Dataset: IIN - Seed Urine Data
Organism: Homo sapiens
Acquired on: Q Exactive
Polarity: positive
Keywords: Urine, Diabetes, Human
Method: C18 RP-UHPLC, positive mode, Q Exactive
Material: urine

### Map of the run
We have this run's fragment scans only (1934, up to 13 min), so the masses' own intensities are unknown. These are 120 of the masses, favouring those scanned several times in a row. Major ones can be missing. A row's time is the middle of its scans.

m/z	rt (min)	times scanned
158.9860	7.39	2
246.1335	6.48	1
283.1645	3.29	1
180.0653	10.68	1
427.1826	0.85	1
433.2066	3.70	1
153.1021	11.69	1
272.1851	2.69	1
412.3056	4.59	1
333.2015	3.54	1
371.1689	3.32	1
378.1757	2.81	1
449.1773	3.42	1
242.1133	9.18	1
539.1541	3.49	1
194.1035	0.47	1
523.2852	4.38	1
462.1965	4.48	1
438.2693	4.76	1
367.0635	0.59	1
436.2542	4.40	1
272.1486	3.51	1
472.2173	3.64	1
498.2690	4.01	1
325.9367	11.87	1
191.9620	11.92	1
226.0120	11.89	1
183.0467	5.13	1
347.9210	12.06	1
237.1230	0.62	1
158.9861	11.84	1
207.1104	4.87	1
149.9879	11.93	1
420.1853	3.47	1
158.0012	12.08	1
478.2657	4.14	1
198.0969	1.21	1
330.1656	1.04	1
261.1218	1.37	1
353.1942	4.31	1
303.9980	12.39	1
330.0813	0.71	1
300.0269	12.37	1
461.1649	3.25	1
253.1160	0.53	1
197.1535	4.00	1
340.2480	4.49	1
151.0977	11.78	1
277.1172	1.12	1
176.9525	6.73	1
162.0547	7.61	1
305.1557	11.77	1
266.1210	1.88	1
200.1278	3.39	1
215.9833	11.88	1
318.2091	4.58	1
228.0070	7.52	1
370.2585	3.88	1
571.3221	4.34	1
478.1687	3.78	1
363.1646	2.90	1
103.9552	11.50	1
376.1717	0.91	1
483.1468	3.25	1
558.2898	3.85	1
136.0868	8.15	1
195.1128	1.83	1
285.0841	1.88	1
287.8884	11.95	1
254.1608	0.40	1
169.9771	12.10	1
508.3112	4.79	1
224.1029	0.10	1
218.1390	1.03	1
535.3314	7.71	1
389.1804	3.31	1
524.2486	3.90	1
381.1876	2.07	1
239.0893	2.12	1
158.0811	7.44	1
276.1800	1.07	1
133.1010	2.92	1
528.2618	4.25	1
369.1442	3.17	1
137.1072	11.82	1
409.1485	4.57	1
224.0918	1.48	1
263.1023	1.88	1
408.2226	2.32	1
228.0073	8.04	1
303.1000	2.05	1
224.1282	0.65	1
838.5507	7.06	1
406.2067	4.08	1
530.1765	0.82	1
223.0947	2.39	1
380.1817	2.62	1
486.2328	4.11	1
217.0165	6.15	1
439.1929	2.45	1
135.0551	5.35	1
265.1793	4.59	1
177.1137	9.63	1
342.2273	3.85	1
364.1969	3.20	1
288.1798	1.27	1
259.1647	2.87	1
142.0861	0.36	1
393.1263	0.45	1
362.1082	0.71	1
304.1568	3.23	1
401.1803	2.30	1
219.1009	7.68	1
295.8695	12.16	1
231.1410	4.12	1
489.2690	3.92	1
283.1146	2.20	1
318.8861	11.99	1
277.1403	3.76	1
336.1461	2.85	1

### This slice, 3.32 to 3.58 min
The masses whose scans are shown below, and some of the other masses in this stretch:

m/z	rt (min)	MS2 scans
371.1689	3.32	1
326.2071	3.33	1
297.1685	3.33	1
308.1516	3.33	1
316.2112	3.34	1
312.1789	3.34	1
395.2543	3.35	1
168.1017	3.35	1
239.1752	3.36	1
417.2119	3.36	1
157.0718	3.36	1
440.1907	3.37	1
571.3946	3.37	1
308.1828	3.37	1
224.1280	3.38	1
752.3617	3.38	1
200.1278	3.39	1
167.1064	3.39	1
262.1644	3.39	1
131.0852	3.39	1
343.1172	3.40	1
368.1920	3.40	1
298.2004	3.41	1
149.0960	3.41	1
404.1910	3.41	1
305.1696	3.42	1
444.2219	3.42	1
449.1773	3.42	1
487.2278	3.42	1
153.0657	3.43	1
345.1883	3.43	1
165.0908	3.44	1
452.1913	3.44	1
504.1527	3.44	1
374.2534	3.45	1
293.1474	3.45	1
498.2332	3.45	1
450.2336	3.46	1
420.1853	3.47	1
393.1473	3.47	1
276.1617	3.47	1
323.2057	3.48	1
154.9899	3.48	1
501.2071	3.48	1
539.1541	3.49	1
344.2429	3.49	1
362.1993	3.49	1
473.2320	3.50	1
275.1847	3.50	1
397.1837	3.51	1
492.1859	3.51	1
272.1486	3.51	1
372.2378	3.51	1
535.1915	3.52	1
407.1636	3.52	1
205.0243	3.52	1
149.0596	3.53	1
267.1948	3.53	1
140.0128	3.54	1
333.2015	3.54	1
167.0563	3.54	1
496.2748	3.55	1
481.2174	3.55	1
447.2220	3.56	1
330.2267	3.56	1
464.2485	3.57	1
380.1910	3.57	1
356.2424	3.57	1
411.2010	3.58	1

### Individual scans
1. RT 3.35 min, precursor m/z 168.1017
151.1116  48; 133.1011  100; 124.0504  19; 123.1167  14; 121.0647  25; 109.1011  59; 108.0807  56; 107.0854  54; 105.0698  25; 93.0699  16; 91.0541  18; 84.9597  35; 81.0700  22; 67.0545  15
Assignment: Precursor loses C2H4O2 to 108.0807, C2H5NO2 to 93.0699. Fragments: 109.1011 C8H13+, 108.0807 C7H10N+. Composition C9H14NO2+; not identified further. Estimated probability 0.99.

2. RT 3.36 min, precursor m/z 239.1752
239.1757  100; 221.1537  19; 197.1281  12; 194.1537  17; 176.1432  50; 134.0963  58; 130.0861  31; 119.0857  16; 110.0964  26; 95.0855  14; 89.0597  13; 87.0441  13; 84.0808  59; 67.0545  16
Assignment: Precursor loses C3H6 to 197.1281, CH3NO to 194.1537. Low-mass fragments fit 134.0963 C9H12N+, 130.0861 C6H12NO2+, 119.0857 C9H11+, 110.0964 C7H12N+, 84.0808 C5H10N+. Often a marker: 84.0808 (lysine or pipecolate immonium); isomers are possible. Tentative formulas, best first: C13H23N2O2+, score 0.61. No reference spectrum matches.

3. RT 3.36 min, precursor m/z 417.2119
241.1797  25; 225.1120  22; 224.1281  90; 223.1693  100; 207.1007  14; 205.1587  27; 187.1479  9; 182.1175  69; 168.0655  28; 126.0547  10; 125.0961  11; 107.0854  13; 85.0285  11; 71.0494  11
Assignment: Precursor loses C6H8O6 to 241.1797. Composition C20H33O9+; not identified further. A better scan would help confirm this. Estimated probability 0.95.

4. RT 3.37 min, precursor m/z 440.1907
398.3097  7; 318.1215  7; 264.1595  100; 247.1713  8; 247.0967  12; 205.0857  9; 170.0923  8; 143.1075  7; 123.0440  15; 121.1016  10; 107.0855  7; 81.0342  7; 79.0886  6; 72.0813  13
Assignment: Precursor loses C6H8O6 to 264.1595. Fragment formulas: 264.1595 C15H22NO3+, 247.0967 C14H15O4+, 205.0857 C12H13O3+, 123.0440 C7H7O2+, 121.1016 C9H13+, 72.0813 C4H10N+. Tentative composition C21H30NO9+. Estimated probability 0.70.

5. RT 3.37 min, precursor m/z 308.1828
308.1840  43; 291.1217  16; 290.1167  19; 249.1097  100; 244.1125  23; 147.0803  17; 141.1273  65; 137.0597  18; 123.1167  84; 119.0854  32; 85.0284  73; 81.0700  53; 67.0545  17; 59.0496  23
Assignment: Precursor loses C3H9N to 249.1097. Tentative composition C17H26NO4+. Estimated probability 0.76.

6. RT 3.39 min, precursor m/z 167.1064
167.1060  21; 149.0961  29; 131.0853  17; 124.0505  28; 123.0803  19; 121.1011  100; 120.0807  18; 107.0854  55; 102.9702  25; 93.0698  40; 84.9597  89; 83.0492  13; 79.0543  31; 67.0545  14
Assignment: Precursor loses H2O to 149.0961, 2 H2O to 131.0853, CH2O2 to 121.1011, C2H4O2 to 107.0854. Low-mass fragments fit 149.0961 C10H13O+, 121.1011 C9H13+, 107.0854 C8H11+, 93.0698 C7H9+, 79.0543 C6H7+. No formula scored well. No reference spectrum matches.

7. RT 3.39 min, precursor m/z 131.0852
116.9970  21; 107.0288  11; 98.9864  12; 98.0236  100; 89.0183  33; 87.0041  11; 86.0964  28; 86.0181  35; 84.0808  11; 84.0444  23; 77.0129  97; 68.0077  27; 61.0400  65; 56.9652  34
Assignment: No formula scored well. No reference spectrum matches.

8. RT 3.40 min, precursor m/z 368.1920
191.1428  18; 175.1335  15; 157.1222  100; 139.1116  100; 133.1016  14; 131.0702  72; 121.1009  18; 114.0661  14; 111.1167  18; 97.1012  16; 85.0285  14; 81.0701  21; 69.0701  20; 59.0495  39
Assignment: Ion C15H30NO9+, likely [M+NH4]+ of C15H26O9; structure open. A better scan would help confirm this. Estimated probability 0.87.

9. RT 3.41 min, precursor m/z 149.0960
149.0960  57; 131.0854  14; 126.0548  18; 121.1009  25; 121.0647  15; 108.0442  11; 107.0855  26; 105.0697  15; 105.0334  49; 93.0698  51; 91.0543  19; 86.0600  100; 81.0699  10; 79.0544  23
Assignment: Precursor loses H2O to 131.0854, CO to 121.1009, C2H4 to 121.0647, C2H2O to 107.0855. Fragments: 105.0334 C7H5O+, 93.0698 C7H9+. Composition C10H13O+; not identified further. Estimated probability 1.00.

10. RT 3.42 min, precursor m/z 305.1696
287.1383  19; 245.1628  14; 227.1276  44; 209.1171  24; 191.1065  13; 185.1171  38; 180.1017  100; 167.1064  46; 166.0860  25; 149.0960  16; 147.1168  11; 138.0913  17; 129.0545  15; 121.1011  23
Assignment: Low-mass fragments fit 149.0960 C10H13O+, 147.1168 C11H15+, 138.0913 C8H12NO+, 129.0545 C6H9O3+, 121.1011 C9H13+. Tentative formulas, best first: C13H25N2O6+, score 0.20. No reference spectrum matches.

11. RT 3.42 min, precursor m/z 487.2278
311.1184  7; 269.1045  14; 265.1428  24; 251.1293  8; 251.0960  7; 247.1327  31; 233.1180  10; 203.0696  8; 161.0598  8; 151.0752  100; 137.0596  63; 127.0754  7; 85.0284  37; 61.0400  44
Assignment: Low-mass fragments fit 127.0754 C7H11O2+, 85.0284 C4H5O2+. No formula scored well. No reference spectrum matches.

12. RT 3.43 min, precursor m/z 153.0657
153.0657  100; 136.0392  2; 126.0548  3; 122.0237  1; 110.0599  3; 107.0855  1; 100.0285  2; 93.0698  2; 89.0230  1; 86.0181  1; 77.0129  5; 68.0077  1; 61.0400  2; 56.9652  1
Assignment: Precursor loses NH3 to 136.0392, HCN to 126.0548, CH5N to 122.0237, HNCO to 110.0599. Assigned ions: 136.0392 C7H6NO2+, 126.0548 C6H8NO2+, 122.0237 C6H4NO2+, 110.0599 C6H8NO+, 77.0129 C4HN2+. [M+H]+ of C7H8N2O2, probably N1-Methyl-2-pyridone-5-carboxamide, Cn1cc(C(N)=O)ccc1=O. Estimated probability 0.85.
Ranked candidates for C7H8N2O2 [M+H]+: 0.85 N1-Methyl-2-pyridone-5-carboxamide, Cn1cc(C(N)=O)ccc1=O | 0.15 something else

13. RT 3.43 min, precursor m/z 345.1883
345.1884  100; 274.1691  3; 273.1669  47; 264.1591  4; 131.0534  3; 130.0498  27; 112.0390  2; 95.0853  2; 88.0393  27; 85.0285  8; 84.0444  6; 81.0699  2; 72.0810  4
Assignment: Tentative composition C15H30NaO7+. This ion alone may not settle the call.

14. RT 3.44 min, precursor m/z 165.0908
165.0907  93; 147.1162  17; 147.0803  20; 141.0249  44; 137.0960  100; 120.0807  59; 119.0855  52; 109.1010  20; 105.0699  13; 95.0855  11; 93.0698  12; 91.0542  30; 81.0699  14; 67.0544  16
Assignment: Precursor loses H2O to 147.0803, CO to 137.0960, CH2O2 to 119.0855, C2H4O2 to 105.0699. Low-mass fragments fit 137.0960 C9H13O+, 120.0807 C8H10N+, 119.0855 C9H11+, 109.1010 C8H13+, 91.0542 C7H7+. Often a marker: 120.0807 (phenylalanine immonium), 91.0542 (benzyl or tropylium); isomers are possible. No formula scored well. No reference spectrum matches.

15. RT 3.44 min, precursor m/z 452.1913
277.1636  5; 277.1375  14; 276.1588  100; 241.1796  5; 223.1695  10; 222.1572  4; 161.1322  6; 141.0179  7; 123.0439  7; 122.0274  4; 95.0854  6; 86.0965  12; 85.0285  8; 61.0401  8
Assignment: Precursor loses C6H8O6 to 276.1588. Ion C22H30NO9+, likely [M+H]+ of C22H29NO9; structure open. Estimated probability 0.80.

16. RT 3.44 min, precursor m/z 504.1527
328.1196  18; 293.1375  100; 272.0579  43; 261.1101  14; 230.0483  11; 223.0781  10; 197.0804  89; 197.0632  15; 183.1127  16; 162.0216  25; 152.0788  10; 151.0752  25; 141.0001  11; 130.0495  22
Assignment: Reads as calcium adduct ion (CaC17H35NO11Cl+). Estimated probability 0.53.

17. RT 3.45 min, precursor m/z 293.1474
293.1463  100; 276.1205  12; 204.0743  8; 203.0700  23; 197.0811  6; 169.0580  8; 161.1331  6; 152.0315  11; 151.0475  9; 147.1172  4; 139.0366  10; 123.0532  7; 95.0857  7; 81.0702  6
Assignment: Precursor loses NH3 to 276.1205. Tentatively the lipid FA 8:1 amide of glutamine (C13H22N2O4, [M+Na]+). Estimated probability 0.54.

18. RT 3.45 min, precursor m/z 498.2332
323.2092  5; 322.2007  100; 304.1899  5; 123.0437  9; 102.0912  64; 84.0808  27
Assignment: Precursor loses C6H8O6 to 322.2007. Fragment formulas: 322.2007 C18H28NO4+, 102.0912 C5H12NO+. Ion C24H36NO10+, likely [M+H]+ of C24H35NO10; structure open. Estimated probability 0.73.

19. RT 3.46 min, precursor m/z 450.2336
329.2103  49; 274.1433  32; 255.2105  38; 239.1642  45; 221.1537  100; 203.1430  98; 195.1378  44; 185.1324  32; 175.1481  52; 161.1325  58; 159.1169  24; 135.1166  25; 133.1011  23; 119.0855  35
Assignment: Assigned ions: 221.1537 C14H21O2+, 203.1430 C14H19O+, 161.1325 C12H17+. Tentative composition C20H36NO10+. Estimated probability 0.51.

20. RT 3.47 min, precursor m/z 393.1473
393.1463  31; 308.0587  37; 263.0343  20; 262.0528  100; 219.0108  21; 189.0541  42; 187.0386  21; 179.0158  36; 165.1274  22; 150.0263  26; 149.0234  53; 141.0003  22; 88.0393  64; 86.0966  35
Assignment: Ion C19H25N2O5S+, likely [M+H]+ of C19H24N2O5S; structure open. Estimated probability 0.82.

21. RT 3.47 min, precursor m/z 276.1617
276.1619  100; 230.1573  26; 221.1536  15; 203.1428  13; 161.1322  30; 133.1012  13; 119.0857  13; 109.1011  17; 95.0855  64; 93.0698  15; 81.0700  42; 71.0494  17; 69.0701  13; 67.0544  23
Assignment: Precursor loses CH2O2 to 230.1573. Tentative formulas, best first: C13H26NO3S+, score 0.72. The first would be C13H25NO3S as [M+H]+. If C13H26NO3S+: assigned product ions: 230.1573 C12H24NOS+, 161.1322 C12H17+, 109.1011 C8H13+, 95.0855 C7H11+, 81.0700 C6H9+, 67.0544 C5H7+. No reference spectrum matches.

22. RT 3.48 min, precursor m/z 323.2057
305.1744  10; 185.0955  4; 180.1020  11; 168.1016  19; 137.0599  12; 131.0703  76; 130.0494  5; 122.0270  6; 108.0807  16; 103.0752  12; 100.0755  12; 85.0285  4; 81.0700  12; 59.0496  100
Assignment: Ion C15H31O7+, likely [M+H]+ of C15H30O7; structure open. A better scan would help confirm this. Estimated probability 0.88.
Ranked candidates for C15H30O7 [M+H]+: 0.13 CC(O)COC(C)COC(C)COC(C)COC(C)C(=O)O (in silico) | 0.03 CC(O)COC(C)COC(C)COC(C)COCCC(=O)O | 0.84 something else

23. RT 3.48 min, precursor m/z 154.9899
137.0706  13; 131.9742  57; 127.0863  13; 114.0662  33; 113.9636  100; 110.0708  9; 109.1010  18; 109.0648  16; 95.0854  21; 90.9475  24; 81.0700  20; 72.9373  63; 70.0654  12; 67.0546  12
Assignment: Reads as iron adduct ion (FeC4H7N2O+). Estimated probability 0.89.

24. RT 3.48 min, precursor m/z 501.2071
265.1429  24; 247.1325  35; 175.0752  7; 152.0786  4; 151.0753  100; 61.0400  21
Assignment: Tentative formulas, best first: C22H33N2O11+, score 0.52. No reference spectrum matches.

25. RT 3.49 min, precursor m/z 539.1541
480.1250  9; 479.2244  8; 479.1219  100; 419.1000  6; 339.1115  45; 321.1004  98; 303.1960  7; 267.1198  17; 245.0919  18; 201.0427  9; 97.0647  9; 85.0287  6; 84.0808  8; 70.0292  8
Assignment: Low-mass fragments fit 97.0647 C6H9O+, 85.0287 C4H5O2+, 84.0808 C5H10N+, 70.0292 C3H4NO+. No formula scored well. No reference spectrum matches.

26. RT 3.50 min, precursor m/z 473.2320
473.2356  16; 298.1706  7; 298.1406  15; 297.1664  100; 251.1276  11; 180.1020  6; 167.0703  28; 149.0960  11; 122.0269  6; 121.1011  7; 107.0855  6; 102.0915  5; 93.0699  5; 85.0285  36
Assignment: Low-mass fragments fit 149.0960 C10H13O+, 121.1011 C9H13+, 107.0855 C8H11+, 102.0915 C5H12NO+, 85.0285 C4H5O2+. No formula scored well. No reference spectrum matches.

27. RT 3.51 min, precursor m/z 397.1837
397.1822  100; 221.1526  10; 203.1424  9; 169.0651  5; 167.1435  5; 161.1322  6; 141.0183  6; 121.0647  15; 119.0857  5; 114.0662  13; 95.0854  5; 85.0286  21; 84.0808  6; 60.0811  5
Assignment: Precursor loses C6H8O6 to 221.1526. Low-mass fragments fit 141.0183 C6H5O4+, 121.0647 C8H9O+, 114.0662 C4H8N3O+, 85.0286 C4H5O2+, 84.0808 C5H10N+. Often a marker: 85.0286 (the acylcarnitine marker), 84.0808 (lysine or pipecolate immonium); isomers are possible. No formula scored well. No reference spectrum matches.

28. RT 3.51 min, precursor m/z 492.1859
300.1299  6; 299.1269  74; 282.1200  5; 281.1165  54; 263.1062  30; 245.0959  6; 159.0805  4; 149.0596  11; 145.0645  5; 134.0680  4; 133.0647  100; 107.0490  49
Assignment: Tentatively Enterolactone 3''-glucuronide, O=C1OCC(Cc2cccc(OC3OC(C(=O)O)C(O)C(O)C3O)c2)C1Cc1cccc(O)c1 or a related isomer (C24H26O10, [M+NH4]+). Estimated probability 0.52.
Ranked candidates for C24H26O10 [M+NH4]+: 0.26 Enterolactone 3''-glucuronide, O=C1OCC(Cc2cccc(OC3OC(C(=O)O)C(O)C(O)C3O)c2)C1Cc1cccc(O)c1 | 0.24 Enterolactone 3'-glucuronide, O=C1OCC(Cc2cccc(O)c2)C1Cc1cccc(OC2OC(C(=O)O)C(O)C(O)C2O)c1 | 0.50 something else

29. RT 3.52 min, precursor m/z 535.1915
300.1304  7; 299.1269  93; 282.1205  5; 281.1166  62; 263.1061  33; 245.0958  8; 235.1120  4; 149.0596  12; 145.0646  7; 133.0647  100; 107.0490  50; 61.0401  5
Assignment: [2M+H]+ of C13H17NO3S; best candidate, uncertain: N-phenylacetyl-methionine, CSCCC(NC(=O)Cc1ccccc1)C(=O)O. This ion alone may not settle the call. Estimated probability 0.52.

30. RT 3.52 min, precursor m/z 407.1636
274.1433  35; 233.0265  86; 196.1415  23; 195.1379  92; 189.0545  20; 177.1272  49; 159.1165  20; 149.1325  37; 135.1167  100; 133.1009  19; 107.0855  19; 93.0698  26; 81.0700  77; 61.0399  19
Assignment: Ion C20H27N2O5S+, likely [M+H]+ of C20H26N2O5S; structure open. A better scan would help confirm this. Estimated probability 0.85.

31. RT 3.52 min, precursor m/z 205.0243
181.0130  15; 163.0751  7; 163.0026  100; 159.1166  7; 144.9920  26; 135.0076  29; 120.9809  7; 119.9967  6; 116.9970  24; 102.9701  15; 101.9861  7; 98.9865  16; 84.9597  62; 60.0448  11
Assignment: Reads as calcium adduct ion (CaC3H9N4O4+). Estimated probability 0.82.

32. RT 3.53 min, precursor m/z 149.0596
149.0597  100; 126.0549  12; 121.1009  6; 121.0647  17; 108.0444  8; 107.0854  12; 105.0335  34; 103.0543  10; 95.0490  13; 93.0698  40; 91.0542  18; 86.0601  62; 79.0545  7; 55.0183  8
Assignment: Precursor loses CO to 121.0647, CH2O2 to 103.0543. Composition C9H9O2+; not identified further. Estimated probability 0.99.

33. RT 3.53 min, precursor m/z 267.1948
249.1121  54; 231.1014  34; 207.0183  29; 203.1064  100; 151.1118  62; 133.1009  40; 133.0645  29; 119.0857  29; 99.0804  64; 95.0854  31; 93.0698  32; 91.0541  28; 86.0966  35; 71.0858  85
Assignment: Low-mass fragments fit 151.1118 C10H15O+, 133.1009 C10H13+, 99.0804 C6H11O+, 86.0966 C5H12N+, 71.0858 C5H11+. Often a marker: 86.0966 (leucine or isoleucine immonium); isomers are possible. No formula scored well. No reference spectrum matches.

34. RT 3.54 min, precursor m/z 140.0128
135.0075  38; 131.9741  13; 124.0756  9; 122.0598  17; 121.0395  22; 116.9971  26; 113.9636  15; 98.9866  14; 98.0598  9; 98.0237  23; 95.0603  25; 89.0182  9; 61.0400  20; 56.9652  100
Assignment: No formula scored well. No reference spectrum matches.

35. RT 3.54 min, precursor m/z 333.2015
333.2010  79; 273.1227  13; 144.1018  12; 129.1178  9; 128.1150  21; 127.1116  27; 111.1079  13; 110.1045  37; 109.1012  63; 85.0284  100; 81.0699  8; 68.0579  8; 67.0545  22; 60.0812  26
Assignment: Tentative composition C15H29N2O6+. Estimated probability 0.67.

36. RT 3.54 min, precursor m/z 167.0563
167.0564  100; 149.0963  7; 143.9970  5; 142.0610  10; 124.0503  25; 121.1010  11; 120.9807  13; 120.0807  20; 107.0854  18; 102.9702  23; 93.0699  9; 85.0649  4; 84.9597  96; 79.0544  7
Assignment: Precursor loses HNCO to 124.0503. Ion C6H7N4O2+, likely [M+H]+ of C6H6N4O2; structure open. Much of the strong signal is not assigned to this ion.

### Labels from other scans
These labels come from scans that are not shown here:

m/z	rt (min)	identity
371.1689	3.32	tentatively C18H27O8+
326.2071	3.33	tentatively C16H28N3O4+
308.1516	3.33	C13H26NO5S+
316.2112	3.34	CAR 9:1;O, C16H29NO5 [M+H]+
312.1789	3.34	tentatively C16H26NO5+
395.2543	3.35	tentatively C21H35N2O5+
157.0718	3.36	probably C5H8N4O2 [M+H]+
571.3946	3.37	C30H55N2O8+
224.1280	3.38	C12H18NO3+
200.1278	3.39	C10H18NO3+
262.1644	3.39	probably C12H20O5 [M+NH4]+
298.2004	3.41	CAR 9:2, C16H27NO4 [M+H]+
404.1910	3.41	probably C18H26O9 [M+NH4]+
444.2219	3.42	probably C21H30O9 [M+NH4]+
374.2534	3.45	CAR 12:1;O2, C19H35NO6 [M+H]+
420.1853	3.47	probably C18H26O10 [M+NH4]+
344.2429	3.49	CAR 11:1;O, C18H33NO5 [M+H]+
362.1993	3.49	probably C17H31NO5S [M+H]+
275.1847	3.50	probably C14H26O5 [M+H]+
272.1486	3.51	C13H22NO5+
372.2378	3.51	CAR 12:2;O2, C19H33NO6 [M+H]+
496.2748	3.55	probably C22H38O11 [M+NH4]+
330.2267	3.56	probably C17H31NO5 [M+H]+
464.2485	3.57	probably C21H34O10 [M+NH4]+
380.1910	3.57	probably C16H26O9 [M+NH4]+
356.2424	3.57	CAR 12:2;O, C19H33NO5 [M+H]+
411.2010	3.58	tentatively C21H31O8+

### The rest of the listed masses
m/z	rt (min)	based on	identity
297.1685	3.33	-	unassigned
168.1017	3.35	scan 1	C9H14NO2+
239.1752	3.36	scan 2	unassigned
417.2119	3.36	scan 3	probably C20H33O9+
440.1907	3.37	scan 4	tentatively C21H30NO9+
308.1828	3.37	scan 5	tentatively C17H26NO4+
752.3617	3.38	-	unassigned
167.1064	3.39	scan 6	unassigned
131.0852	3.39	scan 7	unassigned
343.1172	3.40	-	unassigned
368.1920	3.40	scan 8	probably C15H26O9 [M+NH4]+
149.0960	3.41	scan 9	C10H13O+
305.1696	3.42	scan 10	unassigned
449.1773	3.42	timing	probably [M+Na]+ of the molecule that gives 444.2219 (C21H30O9)
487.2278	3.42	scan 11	unassigned
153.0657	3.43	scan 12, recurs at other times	likely N1-Methyl-2-pyridone-5-carboxamide, C7H8N2O2 [M+H]+ (perhaps background, or a peak's tail)
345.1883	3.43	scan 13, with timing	probably [M+Na]+ of the molecule that gives 323.2057 (C15H30O7)
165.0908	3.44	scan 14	unassigned
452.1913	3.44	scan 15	probably C22H29NO9 [M+H]+
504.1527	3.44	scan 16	probably a calcium adduct ion
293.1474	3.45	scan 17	tentatively FA 8:1 amide of glutamine, C13H22N2O4 [M+Na]+
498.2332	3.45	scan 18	probably C24H35NO10 [M+H]+
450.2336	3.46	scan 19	tentatively C20H36NO10+
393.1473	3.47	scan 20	probably C19H24N2O5S [M+H]+
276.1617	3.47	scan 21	unassigned
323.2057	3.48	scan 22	probably C15H30O7 [M+H]+
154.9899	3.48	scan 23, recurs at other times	probably an iron adduct ion (perhaps background, or a peak's tail)
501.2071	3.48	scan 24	unassigned
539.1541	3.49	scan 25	unassigned
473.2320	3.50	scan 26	unassigned
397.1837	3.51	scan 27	unassigned
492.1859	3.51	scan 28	tentatively Enterolactone 3''-glucuronide or an isomer, C24H26O10 [M+NH4]+
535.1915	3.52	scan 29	tentatively N-phenylacetyl-methionine, C13H17NO3S [2M+H]+
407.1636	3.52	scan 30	probably C20H26N2O5S [M+H]+
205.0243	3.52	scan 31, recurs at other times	probably a calcium adduct ion (perhaps background, or a peak's tail)
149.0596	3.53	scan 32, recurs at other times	C9H9O2+ (perhaps background, or a peak's tail)
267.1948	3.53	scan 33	unassigned
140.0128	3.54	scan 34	unassigned
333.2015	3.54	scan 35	tentatively C15H29N2O6+
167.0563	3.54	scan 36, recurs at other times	probably C6H6N4O2 [M+H]+ (the spectrum may be mixed) (perhaps background, or a peak's tail)
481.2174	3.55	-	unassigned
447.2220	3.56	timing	probably [M+H]+ of the molecule that gives 464.2485 (C21H34O10)

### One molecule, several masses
- At 3.42 min, 2 masses probably come from one molecule, C21H30O9: 444.2219 [M+NH4]+ and 449.1773 [M+Na]+.
- At 3.48 min, 2 masses probably come from one molecule, C15H30O7: 323.2057 [M+H]+ and 345.1883 [M+Na]+.
- At 3.57 min, 2 masses probably come from one molecule, C21H34O10: 464.2485 [M+NH4]+ and 447.2220 [M+H]+.